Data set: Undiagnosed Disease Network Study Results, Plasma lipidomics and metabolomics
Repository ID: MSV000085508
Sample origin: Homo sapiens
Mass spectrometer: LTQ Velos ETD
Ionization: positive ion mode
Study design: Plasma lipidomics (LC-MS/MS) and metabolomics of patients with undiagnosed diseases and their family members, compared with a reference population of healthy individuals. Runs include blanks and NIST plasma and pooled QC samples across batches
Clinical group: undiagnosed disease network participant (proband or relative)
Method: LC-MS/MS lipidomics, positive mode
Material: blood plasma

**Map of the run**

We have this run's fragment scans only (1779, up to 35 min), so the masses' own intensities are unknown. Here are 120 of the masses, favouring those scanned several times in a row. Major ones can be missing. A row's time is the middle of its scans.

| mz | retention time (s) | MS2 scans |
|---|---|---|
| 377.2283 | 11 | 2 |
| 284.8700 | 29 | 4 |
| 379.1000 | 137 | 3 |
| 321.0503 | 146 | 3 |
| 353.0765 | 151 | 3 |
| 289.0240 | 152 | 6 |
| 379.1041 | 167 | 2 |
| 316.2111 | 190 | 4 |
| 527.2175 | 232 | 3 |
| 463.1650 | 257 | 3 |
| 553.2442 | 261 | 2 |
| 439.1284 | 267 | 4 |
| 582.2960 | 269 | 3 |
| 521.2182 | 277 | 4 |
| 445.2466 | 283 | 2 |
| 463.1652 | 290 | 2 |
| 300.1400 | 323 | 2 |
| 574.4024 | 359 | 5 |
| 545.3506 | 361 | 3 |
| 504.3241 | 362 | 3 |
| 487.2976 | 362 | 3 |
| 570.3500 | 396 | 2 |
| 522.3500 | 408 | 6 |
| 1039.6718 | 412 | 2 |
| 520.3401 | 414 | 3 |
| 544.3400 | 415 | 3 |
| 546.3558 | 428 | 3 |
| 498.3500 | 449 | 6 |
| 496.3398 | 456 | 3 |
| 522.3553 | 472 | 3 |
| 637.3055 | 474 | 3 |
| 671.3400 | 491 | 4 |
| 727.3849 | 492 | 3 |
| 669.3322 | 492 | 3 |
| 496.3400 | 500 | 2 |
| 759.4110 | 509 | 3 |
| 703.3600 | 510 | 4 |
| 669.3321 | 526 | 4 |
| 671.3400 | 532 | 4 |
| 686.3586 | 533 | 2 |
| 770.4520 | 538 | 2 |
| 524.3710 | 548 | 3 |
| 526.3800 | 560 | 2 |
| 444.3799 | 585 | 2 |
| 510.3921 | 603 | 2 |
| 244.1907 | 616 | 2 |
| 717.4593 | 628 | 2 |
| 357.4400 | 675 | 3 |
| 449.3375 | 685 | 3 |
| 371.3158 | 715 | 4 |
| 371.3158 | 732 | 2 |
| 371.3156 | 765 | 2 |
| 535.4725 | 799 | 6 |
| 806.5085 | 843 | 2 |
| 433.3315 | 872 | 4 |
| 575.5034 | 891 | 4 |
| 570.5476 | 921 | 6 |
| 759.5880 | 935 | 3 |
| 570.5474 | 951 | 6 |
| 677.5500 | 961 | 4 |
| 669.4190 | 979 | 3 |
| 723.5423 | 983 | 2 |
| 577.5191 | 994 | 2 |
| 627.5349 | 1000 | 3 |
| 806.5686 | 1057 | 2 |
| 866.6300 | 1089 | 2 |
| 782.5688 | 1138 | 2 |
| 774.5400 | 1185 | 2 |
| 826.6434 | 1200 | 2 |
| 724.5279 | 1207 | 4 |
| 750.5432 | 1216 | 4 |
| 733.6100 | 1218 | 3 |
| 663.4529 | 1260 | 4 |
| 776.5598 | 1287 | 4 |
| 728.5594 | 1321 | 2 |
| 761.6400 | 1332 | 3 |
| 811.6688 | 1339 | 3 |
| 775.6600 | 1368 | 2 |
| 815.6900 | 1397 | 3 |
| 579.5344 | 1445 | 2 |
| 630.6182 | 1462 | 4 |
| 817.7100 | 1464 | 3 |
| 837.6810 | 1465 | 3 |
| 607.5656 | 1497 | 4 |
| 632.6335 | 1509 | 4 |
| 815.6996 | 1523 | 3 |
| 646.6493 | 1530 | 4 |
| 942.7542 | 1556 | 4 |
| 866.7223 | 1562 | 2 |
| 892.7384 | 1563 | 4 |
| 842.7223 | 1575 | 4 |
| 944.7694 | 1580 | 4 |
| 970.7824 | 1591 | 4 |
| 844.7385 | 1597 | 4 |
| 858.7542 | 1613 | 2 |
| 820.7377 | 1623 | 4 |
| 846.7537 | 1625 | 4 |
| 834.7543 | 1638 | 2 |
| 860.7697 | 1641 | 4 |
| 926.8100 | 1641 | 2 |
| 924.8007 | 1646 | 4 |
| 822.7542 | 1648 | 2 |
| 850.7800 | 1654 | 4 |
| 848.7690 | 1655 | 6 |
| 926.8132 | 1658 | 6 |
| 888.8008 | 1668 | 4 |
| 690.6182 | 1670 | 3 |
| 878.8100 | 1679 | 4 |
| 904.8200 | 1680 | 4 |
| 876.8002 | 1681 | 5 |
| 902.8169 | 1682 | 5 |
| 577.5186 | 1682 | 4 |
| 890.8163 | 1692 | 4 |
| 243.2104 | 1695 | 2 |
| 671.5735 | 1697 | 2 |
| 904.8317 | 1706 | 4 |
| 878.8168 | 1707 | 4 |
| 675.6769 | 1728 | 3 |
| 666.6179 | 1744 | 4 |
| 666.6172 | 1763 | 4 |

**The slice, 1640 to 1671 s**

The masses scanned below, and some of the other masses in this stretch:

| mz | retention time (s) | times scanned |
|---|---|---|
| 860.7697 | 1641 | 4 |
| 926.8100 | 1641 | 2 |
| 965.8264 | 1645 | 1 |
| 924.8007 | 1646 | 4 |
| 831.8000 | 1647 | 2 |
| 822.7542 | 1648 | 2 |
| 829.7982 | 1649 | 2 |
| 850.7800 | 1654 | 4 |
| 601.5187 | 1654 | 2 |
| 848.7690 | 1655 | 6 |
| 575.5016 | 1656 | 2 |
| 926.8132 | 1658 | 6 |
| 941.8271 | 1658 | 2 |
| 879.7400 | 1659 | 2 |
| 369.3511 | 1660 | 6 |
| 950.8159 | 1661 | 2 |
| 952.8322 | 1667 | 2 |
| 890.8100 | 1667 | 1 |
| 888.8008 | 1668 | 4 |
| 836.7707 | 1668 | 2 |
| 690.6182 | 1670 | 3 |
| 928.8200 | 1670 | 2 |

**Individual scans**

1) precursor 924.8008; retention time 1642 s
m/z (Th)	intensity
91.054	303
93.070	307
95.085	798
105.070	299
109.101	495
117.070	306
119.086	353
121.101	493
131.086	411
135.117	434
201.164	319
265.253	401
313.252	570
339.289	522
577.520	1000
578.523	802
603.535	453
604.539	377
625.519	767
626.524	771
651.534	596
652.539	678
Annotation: [M+NH4]+ of TG 56:6, C59H102O6 (rule-based lipid annotation). Sum composition; the individual chains are not resolved.
Assigned peaks: 651.534 = C43H71O4+ | 625.519 = C41H69O4+ | 603.535 = C39H71O4+ | 577.520 = C37H69O4+ | 339.289 = C21H39O3+ | 313.252 = C22H33O+ | 265.253 = C18H33O+ | 201.164 = C15H21+ | 135.117 = C10H15+ | 131.086 = C10H11+ | 121.101 = C9H13+ | 119.086 = C9H11+ | 117.070 = C9H9+ | 109.101 = C8H13+ | 105.070 = C8H9+ | 95.085 = C7H11+ | 93.070 = C7H9+ | 91.054 = C7H7+

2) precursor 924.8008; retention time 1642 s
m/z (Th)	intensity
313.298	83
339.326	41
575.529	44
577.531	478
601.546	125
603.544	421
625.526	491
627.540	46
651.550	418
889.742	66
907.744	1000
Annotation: Tentative composition C59H106NO6+.

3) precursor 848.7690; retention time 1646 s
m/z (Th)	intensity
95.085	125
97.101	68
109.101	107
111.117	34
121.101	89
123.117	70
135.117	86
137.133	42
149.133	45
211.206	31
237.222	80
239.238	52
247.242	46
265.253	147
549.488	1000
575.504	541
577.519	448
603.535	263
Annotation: Level 3: TG 50:2 | C53H98O6 | [M+NH4]+.
Assigned peaks: 603.535 = C39H71O4+ | 577.519 = C37H69O4+ | 575.504 = C37H67O4+ | 549.488 = C35H65O4+ | 265.253 = C18H33O+ | 247.242 = C18H31+ | 239.238 = C16H31O+ | 237.222 = C16H29O+ | 149.133 = C11H17+ | 137.133 = C10H17+ | 135.117 = C10H15+ | 123.117 = C9H15+ | 121.101 = C9H13+ | 109.101 = C8H13+ | 97.101 = C7H13+ | 95.085 = C7H11+

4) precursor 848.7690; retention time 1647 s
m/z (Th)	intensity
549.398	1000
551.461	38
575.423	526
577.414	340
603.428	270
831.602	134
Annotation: Tentative composition C53H102NO6+. A better scan would help confirm this. Much of the strong signal is not assigned to this ion.

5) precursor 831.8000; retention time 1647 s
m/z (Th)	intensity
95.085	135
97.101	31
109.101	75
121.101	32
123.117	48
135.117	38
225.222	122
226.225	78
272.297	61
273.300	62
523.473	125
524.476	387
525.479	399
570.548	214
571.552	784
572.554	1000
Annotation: Low-mass fragments fit 109.101 C8H13+, 95.085 C7H11+.

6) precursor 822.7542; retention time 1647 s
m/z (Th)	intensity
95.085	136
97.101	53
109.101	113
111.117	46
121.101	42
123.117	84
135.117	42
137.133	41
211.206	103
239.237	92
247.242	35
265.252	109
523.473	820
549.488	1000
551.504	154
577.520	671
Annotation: Level 3: TG 48:1 | C51H96O6 | [M+NH4]+.
Assigned peaks: 577.520 = C37H69O4+ | 551.504 = C35H67O4+ | 549.488 = C35H65O4+ | 523.473 = C33H63O4+ | 265.252 = C18H33O+ | 239.237 = C16H31O+ | 211.206 = C14H27O+ | 137.133 = C10H17+ | 135.117 = C10H15+ | 123.117 = C9H15+ | 121.101 = C9H13+ | 111.117 = C8H15+ | 109.101 = C8H13+ | 97.101 = C7H13+ | 95.085 = C7H11+

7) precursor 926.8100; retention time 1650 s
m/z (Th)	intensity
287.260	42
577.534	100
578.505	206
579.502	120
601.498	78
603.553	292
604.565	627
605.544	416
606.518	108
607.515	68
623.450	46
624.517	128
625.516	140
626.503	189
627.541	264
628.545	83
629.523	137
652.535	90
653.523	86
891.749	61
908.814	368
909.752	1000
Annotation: Tentative composition C59H106NO6+. The selected precursor is its M+2 isotope peak.

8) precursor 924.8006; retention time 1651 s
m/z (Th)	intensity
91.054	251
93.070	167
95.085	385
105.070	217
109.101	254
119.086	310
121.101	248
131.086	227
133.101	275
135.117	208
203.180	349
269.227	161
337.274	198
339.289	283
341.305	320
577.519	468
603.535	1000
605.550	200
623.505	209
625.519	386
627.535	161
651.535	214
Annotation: triacylglycerol; TG 56:6; C59H102O6; [M+NH4]+.
Assigned peaks: 651.535 = C43H71O4+ | 627.535 = C41H71O4+ | 625.519 = C41H69O4+ | 623.505 = C41H67O4+ | 605.550 = C39H73O4+ | 603.535 = C39H71O4+ | 577.519 = C37H69O4+ | 341.305 = C21H41O3+ | 339.289 = C21H39O3+ | 337.274 = C21H37O3+ | 269.227 = C20H29+ | 203.180 = C15H23+ | 135.117 = C10H15+ | 133.101 = C10H13+ | 131.086 = C10H11+ | 121.101 = C9H13+ | 119.086 = C9H11+ | 109.101 = C8H13+ | 105.070 = C8H9+ | 95.085 = C7H11+ | 93.070 = C7H9+ | 91.054 = C7H7+

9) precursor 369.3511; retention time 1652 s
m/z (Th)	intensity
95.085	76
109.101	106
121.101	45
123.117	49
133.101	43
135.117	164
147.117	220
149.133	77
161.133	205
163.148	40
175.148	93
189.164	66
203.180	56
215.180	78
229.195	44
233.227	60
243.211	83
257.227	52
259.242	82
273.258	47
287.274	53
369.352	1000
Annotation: Ion formula C27H45+; adduct and structure open. Class: Steroids and steroid derivatives.
Assigned peaks: 369.352 = C27H45+ precursor | 287.274 = C21H35+ | 273.258 = C20H33+ | 259.242 = C19H31+ | 257.227 = C19H29+ | 243.211 = C18H27+ | 233.227 = C17H29+ | 229.195 = C17H25+ | 215.180 = C16H23+ | 203.180 = C15H23+ | 189.164 = C14H21+ | 175.148 = C13H19+ | 163.148 = C12H19+ | 161.133 = C12H17+ | 149.133 = C11H17+ | 147.117 = C11H15+ | 135.117 = C10H15+ | 133.101 = C10H13+ | 123.117 = C9H15+ | 121.101 = C9H13+ | 109.101 = C8H13+ | 95.085 = C7H11+

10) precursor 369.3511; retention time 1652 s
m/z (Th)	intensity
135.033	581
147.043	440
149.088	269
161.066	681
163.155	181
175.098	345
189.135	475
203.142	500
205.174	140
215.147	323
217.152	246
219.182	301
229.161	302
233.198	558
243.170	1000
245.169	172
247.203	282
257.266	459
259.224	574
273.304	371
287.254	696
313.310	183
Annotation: Ion formula C27H45+; adduct and structure open. A better scan would help confirm this. Much of the strong signal is not assigned to this ion.

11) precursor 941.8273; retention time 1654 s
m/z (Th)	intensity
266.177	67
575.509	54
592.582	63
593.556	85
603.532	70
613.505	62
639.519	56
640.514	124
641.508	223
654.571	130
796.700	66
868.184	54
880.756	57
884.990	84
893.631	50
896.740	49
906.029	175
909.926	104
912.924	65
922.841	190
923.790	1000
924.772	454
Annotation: Ion formula C59H109N2O6+; adduct and structure open. This ion alone may not settle the call.

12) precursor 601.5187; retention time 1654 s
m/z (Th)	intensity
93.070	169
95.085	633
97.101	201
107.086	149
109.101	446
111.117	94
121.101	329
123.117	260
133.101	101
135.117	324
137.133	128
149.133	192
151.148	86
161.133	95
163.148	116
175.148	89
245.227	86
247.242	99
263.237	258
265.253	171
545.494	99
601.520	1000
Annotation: Tentative composition C39H69O4+.
Assigned peaks: 601.520 = C39H69O4+ precursor | 545.494 = C36H65O3+ | 265.253 = C18H33O+ | 263.237 = C18H31O+ | 247.242 = C18H31+ | 245.227 = C18H29+ | 175.148 = C13H19+ | 163.148 = C12H19+ | 161.133 = C12H17+ | 151.148 = C11H19+ | 149.133 = C11H17+ | 137.133 = C10H17+ | 135.117 = C10H15+ | 133.101 = C10H13+ | 123.117 = C9H15+ | 121.101 = C9H13+ | 111.117 = C8H15+ | 109.101 = C8H13+ | 107.086 = C8H11+ | 97.101 = C7H13+ | 95.085 = C7H11+ | 93.070 = C7H9+

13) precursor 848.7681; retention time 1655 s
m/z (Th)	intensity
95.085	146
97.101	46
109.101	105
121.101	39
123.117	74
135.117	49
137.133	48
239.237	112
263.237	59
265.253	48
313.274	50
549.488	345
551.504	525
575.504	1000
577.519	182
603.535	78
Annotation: Lipid: TG 50:2 (C53H98O6, [M+NH4]+). Sum composition; the individual chains are not resolved.
Assigned peaks: 603.535 = C39H71O4+ | 577.519 = C37H69O4+ | 575.504 = C37H67O4+ | 551.504 = C35H67O4+ | 549.488 = C35H65O4+ | 313.274 = C19H37O3+ | 265.253 = C18H33O+ | 263.237 = C18H31O+ | 239.237 = C16H31O+ | 137.133 = C10H17+ | 135.117 = C10H15+ | 123.117 = C9H15+ | 109.101 = C8H13+ | 97.101 = C7H13+ | 95.085 = C7H11+

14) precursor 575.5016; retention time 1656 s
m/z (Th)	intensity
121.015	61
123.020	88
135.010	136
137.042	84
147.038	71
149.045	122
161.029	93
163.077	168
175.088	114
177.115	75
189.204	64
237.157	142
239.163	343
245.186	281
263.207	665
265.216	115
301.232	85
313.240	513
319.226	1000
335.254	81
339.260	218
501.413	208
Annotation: Ion formula C37H67O4+; adduct and structure open. A better scan would help confirm this.

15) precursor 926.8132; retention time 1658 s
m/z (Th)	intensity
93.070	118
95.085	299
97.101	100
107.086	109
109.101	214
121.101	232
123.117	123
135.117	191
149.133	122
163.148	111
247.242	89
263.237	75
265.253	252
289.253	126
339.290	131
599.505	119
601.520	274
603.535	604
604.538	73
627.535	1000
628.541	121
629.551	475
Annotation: Level 3: TG 56:5 | C59H104O6 | [M+NH4]+.
Assigned peaks: 629.551 = C41H73O4+ | 627.535 = C41H71O4+ | 603.535 = C39H71O4+ | 601.520 = C39H69O4+ | 599.505 = C39H67O4+ | 339.290 = C21H39O3+ | 289.253 = C20H33O+ | 265.253 = C18H33O+ | 263.237 = C18H31O+ | 247.242 = C18H31+ | 163.148 = C12H19+ | 149.133 = C11H17+ | 135.117 = C10H15+ | 123.117 = C9H15+ | 121.101 = C9H13+ | 109.101 = C8H13+ | 107.086 = C8H11+ | 97.101 = C7H13+ | 95.085 = C7H11+ | 93.070 = C7H9+

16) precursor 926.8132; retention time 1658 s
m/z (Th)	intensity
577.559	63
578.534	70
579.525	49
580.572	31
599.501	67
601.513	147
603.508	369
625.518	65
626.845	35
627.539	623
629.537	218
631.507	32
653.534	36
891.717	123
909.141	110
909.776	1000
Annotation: Ion formula C59H108NO6+; adduct and structure open.

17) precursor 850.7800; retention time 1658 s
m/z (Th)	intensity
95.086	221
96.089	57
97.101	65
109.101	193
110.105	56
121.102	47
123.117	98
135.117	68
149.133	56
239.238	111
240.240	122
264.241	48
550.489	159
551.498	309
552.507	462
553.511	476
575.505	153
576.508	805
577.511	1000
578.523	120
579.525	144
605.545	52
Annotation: Tentative composition C53H102NO6+. The selected precursor is its M+2 isotope peak.

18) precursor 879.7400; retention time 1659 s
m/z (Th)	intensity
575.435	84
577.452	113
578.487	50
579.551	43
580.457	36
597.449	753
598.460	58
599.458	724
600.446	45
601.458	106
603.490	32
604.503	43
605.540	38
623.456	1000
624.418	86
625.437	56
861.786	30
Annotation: Ion formula C55H100NaO6+; adduct and structure open. A better scan would help confirm this.

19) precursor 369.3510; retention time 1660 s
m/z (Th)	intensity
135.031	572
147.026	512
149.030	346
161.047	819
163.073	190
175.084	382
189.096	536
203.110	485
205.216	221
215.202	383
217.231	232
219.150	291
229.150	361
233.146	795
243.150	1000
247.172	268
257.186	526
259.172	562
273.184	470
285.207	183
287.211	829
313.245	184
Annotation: Ion formula C27H45+; adduct and structure open. A better scan would help confirm this. Much of the strong signal is not assigned to this ion.

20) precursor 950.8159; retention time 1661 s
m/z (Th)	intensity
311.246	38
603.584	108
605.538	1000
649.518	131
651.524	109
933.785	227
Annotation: Tentative composition C61H108NO6+.
Assigned peaks: 651.524 = C42H69NO4+• | 649.518 = C43H69O4+ | 605.538 = C38H71NO4+•

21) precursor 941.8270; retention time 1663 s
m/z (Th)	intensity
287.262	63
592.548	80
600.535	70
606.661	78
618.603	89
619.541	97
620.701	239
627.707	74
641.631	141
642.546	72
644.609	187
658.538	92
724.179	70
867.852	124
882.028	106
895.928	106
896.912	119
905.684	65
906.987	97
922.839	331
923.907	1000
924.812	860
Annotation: Tentative composition C59H109N2O6+. This ion alone may not settle the call.

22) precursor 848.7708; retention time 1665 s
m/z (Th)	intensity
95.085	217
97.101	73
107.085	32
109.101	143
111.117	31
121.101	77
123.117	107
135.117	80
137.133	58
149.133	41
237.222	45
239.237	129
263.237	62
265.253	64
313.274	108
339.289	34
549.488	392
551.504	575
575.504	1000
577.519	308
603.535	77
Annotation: Level 3: TG 50:2 | C53H98O6 | [M+NH4]+.
Assigned peaks: 603.535 = C39H71O4+ | 577.519 = C37H69O4+ | 575.504 = C37H67O4+ | 551.504 = C35H67O4+ | 549.488 = C35H65O4+ | 313.274 = C19H37O3+ | 265.253 = C18H33O+ | 263.237 = C18H31O+ | 239.237 = C16H31O+ | 237.222 = C16H29O+ | 149.133 = C11H17+ | 137.133 = C10H17+ | 135.117 = C10H15+ | 123.117 = C9H15+ | 121.101 = C9H13+ | 109.101 = C8H13+ | 97.101 = C7H13+ | 95.085 = C7H11+

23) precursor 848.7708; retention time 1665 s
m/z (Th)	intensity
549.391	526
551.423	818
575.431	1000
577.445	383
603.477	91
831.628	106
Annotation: Ion formula C53H102NO6+; adduct and structure open. A better scan would help confirm this. Much of the strong signal is not assigned to this ion.

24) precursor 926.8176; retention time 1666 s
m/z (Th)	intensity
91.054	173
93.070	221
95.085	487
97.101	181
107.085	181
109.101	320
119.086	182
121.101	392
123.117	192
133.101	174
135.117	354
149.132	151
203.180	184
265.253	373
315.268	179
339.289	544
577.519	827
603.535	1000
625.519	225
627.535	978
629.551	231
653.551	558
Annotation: triacylglycerol; TG 56:5; C59H104O6; [M+NH4]+. Only the total of carbons and double bonds is known.
Assigned peaks: 653.551 = C43H73O4+ | 629.551 = C41H73O4+ | 627.535 = C41H71O4+ | 625.519 = C41H69O4+ | 603.535 = C39H71O4+ | 577.519 = C37H69O4+ | 339.289 = C21H39O3+ | 315.268 = C22H35O+ | 265.253 = C18H33O+ | 203.180 = C15H23+ | 149.132 = C11H17+ | 135.117 = C10H15+ | 133.101 = C10H13+ | 123.117 = C9H15+ | 121.101 = C9H13+ | 119.086 = C9H11+ | 109.101 = C8H13+ | 107.085 = C8H11+ | 97.101 = C7H13+ | 95.085 = C7H11+ | 93.070 = C7H9+ | 91.054 = C7H7+

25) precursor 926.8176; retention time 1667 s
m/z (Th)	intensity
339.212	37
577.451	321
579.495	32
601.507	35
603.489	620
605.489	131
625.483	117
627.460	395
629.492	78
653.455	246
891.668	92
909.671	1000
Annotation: Ion formula C59H108NO6+; adduct and structure open. A better scan would help confirm this. Much of the strong signal is not assigned to this ion.

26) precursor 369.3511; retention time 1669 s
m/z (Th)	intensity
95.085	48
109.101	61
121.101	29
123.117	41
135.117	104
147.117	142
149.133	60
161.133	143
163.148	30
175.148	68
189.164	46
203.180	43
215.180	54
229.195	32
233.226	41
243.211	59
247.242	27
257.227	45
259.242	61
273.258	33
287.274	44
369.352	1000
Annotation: Ion formula C27H45+; adduct and structure open. Class: Steroids and steroid derivatives.
Assigned peaks: 369.352 = C27H45+ precursor | 287.274 = C21H35+ | 273.258 = C20H33+ | 259.242 = C19H31+ | 257.227 = C19H29+ | 247.242 = C18H31+ | 243.211 = C18H27+ | 233.226 = C17H29+ | 229.195 = C17H25+ | 215.180 = C16H23+ | 203.180 = C15H23+ | 189.164 = C14H21+ | 175.148 = C13H19+ | 163.148 = C12H19+ | 161.133 = C12H17+ | 149.133 = C11H17+ | 147.117 = C11H15+ | 135.117 = C10H15+ | 123.117 = C9H15+ | 121.101 = C9H13+ | 109.101 = C8H13+ | 95.085 = C7H11+

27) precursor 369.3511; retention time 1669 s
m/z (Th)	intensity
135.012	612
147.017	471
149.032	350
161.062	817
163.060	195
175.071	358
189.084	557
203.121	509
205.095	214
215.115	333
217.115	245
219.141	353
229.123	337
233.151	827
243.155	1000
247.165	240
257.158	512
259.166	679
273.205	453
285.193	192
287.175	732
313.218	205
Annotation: Ion formula C27H45+; adduct and structure open. A better scan would help confirm this. Much of the strong signal is not assigned to this ion.

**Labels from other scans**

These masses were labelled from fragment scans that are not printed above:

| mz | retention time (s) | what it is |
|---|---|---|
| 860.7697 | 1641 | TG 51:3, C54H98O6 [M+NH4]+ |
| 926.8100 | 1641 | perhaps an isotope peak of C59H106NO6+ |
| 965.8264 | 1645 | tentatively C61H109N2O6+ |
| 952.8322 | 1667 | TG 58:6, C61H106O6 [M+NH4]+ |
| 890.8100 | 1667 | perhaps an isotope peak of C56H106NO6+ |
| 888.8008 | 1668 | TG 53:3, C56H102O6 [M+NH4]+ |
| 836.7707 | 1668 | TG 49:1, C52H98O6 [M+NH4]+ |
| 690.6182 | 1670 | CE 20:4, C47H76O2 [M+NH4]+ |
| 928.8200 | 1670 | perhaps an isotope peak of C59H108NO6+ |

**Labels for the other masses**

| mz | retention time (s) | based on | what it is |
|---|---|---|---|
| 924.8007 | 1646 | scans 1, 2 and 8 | TG 56:6, C59H102O6 [M+NH4]+ |
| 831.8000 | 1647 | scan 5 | unknown |
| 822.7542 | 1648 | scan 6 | TG 48:1, C51H96O6 [M+NH4]+ |
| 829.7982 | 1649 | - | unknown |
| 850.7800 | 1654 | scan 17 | perhaps an isotope peak of C53H102NO6+ |
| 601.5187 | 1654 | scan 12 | tentatively C39H69O4+ |
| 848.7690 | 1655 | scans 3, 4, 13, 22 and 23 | TG 50:2, C53H98O6 [M+NH4]+ |
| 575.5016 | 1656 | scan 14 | probably C37H67O4+ |
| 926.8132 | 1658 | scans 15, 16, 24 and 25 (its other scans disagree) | TG 56:5, C59H104O6 [M+NH4]+ |
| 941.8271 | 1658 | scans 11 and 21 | probably C59H109N2O6+ |
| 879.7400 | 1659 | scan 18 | probably C55H100NaO6+ |
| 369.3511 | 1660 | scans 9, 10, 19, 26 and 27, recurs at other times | C27H45+ (perhaps background, or a peak's tail) |
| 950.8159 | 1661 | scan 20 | tentatively C61H108NO6+ |